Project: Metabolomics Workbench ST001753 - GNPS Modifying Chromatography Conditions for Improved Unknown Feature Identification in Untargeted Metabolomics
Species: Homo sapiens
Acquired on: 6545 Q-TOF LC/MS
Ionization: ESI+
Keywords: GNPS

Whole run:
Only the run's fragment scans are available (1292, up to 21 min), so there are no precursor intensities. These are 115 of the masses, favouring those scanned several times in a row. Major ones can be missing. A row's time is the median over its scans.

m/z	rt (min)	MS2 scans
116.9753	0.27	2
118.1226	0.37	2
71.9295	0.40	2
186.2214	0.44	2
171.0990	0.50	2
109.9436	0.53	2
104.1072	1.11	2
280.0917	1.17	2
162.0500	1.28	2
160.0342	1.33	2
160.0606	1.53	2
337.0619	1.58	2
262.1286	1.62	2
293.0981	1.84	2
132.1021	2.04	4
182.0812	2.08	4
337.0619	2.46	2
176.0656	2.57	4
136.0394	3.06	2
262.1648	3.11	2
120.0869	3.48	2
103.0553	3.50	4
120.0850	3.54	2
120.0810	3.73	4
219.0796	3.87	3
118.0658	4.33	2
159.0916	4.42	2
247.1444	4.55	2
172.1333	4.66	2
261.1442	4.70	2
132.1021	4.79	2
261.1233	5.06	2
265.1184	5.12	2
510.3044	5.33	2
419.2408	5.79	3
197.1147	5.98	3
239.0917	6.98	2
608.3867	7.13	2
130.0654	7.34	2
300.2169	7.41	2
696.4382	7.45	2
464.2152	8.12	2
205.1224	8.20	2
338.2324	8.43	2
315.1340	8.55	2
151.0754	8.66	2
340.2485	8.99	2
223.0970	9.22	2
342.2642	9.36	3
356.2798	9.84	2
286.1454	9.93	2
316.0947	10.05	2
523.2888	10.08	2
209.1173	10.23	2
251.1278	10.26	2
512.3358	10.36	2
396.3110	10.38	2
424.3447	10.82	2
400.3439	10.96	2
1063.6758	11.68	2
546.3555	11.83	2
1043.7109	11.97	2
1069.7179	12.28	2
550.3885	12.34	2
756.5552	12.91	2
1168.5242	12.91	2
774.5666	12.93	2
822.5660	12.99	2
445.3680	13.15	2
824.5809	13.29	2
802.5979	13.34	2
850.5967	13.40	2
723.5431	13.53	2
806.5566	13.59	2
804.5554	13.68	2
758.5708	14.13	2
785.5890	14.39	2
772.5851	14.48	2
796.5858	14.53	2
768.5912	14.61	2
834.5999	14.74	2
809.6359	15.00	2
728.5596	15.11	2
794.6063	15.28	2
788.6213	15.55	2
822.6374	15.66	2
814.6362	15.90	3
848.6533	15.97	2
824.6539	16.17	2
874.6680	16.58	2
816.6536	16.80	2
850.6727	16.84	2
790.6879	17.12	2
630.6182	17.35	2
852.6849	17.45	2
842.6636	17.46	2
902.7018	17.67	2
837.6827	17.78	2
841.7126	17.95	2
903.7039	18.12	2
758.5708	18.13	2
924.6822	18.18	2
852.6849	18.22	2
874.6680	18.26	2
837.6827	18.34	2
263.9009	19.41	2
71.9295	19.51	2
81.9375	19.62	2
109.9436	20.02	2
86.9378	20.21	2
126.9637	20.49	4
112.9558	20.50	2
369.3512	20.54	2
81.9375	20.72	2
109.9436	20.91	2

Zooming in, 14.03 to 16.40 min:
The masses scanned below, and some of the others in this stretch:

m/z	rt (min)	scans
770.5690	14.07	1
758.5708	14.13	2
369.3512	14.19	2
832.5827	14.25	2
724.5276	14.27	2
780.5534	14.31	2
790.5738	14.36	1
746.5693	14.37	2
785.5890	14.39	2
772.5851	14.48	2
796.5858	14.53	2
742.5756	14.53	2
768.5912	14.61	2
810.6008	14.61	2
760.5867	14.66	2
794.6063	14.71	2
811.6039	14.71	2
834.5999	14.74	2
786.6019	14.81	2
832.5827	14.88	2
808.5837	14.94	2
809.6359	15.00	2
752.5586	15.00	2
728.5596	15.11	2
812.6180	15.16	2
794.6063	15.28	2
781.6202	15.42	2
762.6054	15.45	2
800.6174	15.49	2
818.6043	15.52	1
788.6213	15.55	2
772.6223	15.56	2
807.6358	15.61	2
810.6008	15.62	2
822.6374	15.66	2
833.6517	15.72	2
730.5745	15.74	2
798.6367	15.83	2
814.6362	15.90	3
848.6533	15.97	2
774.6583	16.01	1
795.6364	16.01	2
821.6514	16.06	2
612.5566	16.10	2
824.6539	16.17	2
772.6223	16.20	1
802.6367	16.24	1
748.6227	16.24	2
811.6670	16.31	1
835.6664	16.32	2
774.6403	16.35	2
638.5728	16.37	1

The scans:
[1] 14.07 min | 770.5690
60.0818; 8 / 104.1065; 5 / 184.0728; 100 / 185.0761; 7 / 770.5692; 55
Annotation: Peaks explained: 184.0728 C5H15NO4P+, 104.1065 C5H14NO+. Composition C43H81NO8P+; not identified further. Likely class: Glycerophospholipids.

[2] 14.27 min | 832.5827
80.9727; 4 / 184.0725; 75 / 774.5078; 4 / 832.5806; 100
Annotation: Peaks explained: 774.5078 C44H73NO8P+, 184.0725 C5H15NO4P+, 80.9727 H2O3P+. phosphatidylcholine; PC 40:7; C48H82NO8P; [M+H]+.

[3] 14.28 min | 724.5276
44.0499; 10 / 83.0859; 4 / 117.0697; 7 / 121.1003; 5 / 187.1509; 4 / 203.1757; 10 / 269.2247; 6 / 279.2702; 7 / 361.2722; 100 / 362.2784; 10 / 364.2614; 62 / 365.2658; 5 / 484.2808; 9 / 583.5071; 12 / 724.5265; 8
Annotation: Fragments: 583.5071 C39H67O3+, 484.2808 C25H43NO6P+, 361.2722 C23H37O3+, 44.0499 C2H6N+. Ion C41H75NO7P+, likely [M+H]+ of C41H74NO7P; structure open. Likely class: Glycerophospholipids.

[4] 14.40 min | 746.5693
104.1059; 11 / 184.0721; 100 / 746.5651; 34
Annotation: Fragment formulas: 184.0721 C5H15NO4P+, 104.1059 C5H14NO+. Ion C41H81NO8P+, likely [M+H]+ of C41H80NO8P; structure open. Likely class: Glycerophospholipids.

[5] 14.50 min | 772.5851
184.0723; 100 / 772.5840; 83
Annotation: Ion C43H83NO8P+, likely [M+H]+ of C43H82NO8P; structure open. Likely class: Glycerophospholipids.

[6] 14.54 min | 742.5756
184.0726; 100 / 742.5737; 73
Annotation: Ion C42H81NO7P+, likely [M+H]+ of C42H80NO7P; structure open. Likely class: Glycerophospholipids.

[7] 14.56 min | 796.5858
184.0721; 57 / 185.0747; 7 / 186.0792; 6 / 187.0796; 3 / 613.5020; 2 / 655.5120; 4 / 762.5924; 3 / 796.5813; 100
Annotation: Ion C45H83NO8P+, likely [M+H]+ of C45H82NO8P; structure open. Likely class: Glycerophospholipids.

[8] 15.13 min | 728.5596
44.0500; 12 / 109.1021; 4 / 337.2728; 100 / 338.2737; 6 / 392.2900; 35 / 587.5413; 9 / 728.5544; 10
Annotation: Fragment formulas: 587.5413 C39H71O3+, 392.2900 C20H43NO4P+, 337.2728 C21H37O3+, 44.0500 C2H6N+. Ion C41H79NO7P+, likely [M+H]+ of C41H78NO7P; structure open. Likely class: Glycerophospholipids.

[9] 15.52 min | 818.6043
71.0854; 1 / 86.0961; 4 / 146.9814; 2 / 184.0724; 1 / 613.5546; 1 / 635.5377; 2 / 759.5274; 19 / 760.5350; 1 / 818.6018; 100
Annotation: Assigned product ions: 759.5274 C43H77NaO7P+, 146.9814 C2H5NaO4P+, 86.0961 C5H12N+, 71.0854 C5H11+. Ion C46H86NNaO7P+, likely [M+Na]+ of C46H86NO7P; structure open. Likely class: Glycerophospholipids.

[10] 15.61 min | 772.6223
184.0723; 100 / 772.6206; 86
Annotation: [M+H]+ of PC O-36:2, C44H86NO7P.

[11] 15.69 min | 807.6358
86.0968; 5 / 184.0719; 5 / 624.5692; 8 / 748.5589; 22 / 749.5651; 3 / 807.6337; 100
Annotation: Fragment formulas: 748.5589 C42H80NNaO6P+, 86.0968 C5H12N+. Ion C45H89N2NaO6P+, likely [M+Na]+ of C45H89N2O6P; structure open. Likely class: Sphingolipids.

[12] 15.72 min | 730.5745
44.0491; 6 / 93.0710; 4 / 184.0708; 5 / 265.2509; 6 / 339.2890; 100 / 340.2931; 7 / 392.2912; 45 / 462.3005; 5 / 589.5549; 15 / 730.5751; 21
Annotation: Peaks explained: 589.5549 C39H73O3+, 392.2912 C20H43NO4P+, 339.2890 C21H39O3+, 265.2509 C18H33O+. Composition C41H81NO7P+; not identified further. Likely class: Glycerophospholipids.

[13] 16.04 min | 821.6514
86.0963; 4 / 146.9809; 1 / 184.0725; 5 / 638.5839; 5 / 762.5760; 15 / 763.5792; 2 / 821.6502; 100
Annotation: Fragment formulas: 762.5760 C43H82NNaO6P+, 146.9809 C2H5NaO4P+, 86.0963 C5H12N+. Ion C46H91N2NaO6P+, likely [M+Na]+ of C46H91N2O6P; structure open. Likely class: Sphingolipids.

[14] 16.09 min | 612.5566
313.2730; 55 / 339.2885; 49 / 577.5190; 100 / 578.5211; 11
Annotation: Fragments: 577.5190 C37H69O4+, 339.2885 C21H39O3+, 313.2730 C19H37O3+. diacylglycerol; DG 16:0_18:1; C37H70O5; [M+NH4]+. Chain lengths come from the fragments; sn-positions and double-bond positions are open.

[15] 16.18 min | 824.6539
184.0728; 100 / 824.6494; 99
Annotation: [M+H]+ of PC O-40:4, C48H90NO7P (rule-based lipid annotation). Only the total of carbons and double bonds is known.

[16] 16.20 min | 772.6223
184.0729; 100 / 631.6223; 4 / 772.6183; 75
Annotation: Lipid: PC O-36:2 (C44H86NO7P, [M+H]+).

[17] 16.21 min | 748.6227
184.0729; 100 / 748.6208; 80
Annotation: Lipid: PC O-34:0 (C42H86NO7P, [M+H]+).

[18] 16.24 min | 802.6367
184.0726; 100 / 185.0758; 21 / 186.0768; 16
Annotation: Level 3: PC 37:1 | C45H88NO8P | [M+H]+.

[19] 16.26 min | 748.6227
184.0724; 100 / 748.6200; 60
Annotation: Probably PC O-34:0, C42H86NO7P, as [M+H]+.

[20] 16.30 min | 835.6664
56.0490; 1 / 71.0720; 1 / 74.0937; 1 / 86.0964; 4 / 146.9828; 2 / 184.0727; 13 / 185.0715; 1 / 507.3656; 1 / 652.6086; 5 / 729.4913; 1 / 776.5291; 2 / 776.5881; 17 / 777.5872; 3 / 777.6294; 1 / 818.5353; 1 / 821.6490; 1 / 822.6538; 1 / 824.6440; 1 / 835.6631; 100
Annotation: Assigned product ions: 776.5881 C44H84NNaO6P+, 86.0964 C5H12N+. [M+Na]+ of SM 42:2;O2, C47H93N2O6P.

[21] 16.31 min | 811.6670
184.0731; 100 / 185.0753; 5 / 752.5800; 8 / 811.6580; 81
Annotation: Fragments are those of a sphingomyelin. Mass fits SM 42:3;O2, C47H91N2O6P, as [M+H]+.

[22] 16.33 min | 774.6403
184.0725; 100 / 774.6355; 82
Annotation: Ion C44H89NO7P+, likely [M+H]+ of C44H88NO7P; structure open. Likely class: Glycerophospholipids.

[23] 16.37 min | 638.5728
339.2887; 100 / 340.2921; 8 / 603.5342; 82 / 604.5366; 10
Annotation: Assigned ions: 603.5342 C39H71O4+, 339.2887 C21H39O3+. DG 18:1_18:1, C39H72O5, [M+NH4]+; diacylglycerol by its class-specific fragments. Double-bond positions are not determined.

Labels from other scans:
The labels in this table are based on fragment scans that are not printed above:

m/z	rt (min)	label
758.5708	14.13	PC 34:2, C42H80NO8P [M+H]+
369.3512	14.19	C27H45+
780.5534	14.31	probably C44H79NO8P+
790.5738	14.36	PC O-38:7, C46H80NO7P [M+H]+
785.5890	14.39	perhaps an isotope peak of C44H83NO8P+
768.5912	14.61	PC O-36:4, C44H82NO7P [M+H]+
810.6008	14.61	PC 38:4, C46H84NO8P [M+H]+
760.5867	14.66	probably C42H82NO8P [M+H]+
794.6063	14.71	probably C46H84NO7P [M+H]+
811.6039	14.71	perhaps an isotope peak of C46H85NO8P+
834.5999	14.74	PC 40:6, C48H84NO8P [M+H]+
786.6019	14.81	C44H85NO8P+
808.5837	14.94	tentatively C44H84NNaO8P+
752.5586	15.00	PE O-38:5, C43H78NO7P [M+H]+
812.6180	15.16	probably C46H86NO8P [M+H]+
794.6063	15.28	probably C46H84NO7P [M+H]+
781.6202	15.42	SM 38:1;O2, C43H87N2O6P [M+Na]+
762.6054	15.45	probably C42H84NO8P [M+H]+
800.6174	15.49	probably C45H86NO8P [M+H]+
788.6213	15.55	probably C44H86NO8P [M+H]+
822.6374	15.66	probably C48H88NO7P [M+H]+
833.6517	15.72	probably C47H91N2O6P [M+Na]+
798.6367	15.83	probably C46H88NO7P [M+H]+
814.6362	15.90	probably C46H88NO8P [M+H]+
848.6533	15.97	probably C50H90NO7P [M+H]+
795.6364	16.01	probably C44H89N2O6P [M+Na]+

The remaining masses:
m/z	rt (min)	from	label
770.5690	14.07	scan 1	C43H81NO8P+
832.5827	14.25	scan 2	PC 40:7, C48H82NO8P [M+H]+
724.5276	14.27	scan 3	probably C41H74NO7P [M+H]+
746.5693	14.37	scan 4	probably C41H80NO8P [M+H]+
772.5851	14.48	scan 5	probably C43H82NO8P [M+H]+
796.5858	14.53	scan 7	probably C45H82NO8P [M+H]+
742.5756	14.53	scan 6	probably C42H80NO7P [M+H]+
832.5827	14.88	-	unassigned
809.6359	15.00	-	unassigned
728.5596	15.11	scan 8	probably C41H78NO7P [M+H]+
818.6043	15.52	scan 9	probably C46H86NO7P [M+Na]+
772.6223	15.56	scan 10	PC O-36:2, C44H86NO7P [M+H]+
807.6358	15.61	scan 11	probably C45H89N2O6P [M+Na]+
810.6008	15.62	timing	probably [M+Na]+ of the molecule that gives 788.6213 (C44H86NO8P)
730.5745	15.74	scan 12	C41H81NO7P+
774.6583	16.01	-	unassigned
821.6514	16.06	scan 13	probably C46H91N2O6P [M+Na]+
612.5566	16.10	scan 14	DG 16:0_18:1, C37H70O5 [M+NH4]+
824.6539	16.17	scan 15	PC O-40:4, C48H90NO7P [M+H]+
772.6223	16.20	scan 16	PC O-36:2, C44H86NO7P [M+H]+
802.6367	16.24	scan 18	PC 37:1, C45H88NO8P [M+H]+
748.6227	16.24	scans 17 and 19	PC O-34:0, C42H86NO7P [M+H]+
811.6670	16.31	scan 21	SM 42:3;O2, C47H91N2O6P [M+H]+
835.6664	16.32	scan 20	SM 42:2;O2, C47H93N2O6P [M+Na]+
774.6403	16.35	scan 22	probably C44H88NO7P [M+H]+
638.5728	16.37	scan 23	DG 18:1_18:1, C39H72O5 [M+NH4]+

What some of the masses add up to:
- At 15.55 min, 2 masses probably come from one molecule, C44H86NO8P: 788.6213 [M+H]+ and 810.6008 [M+Na]+.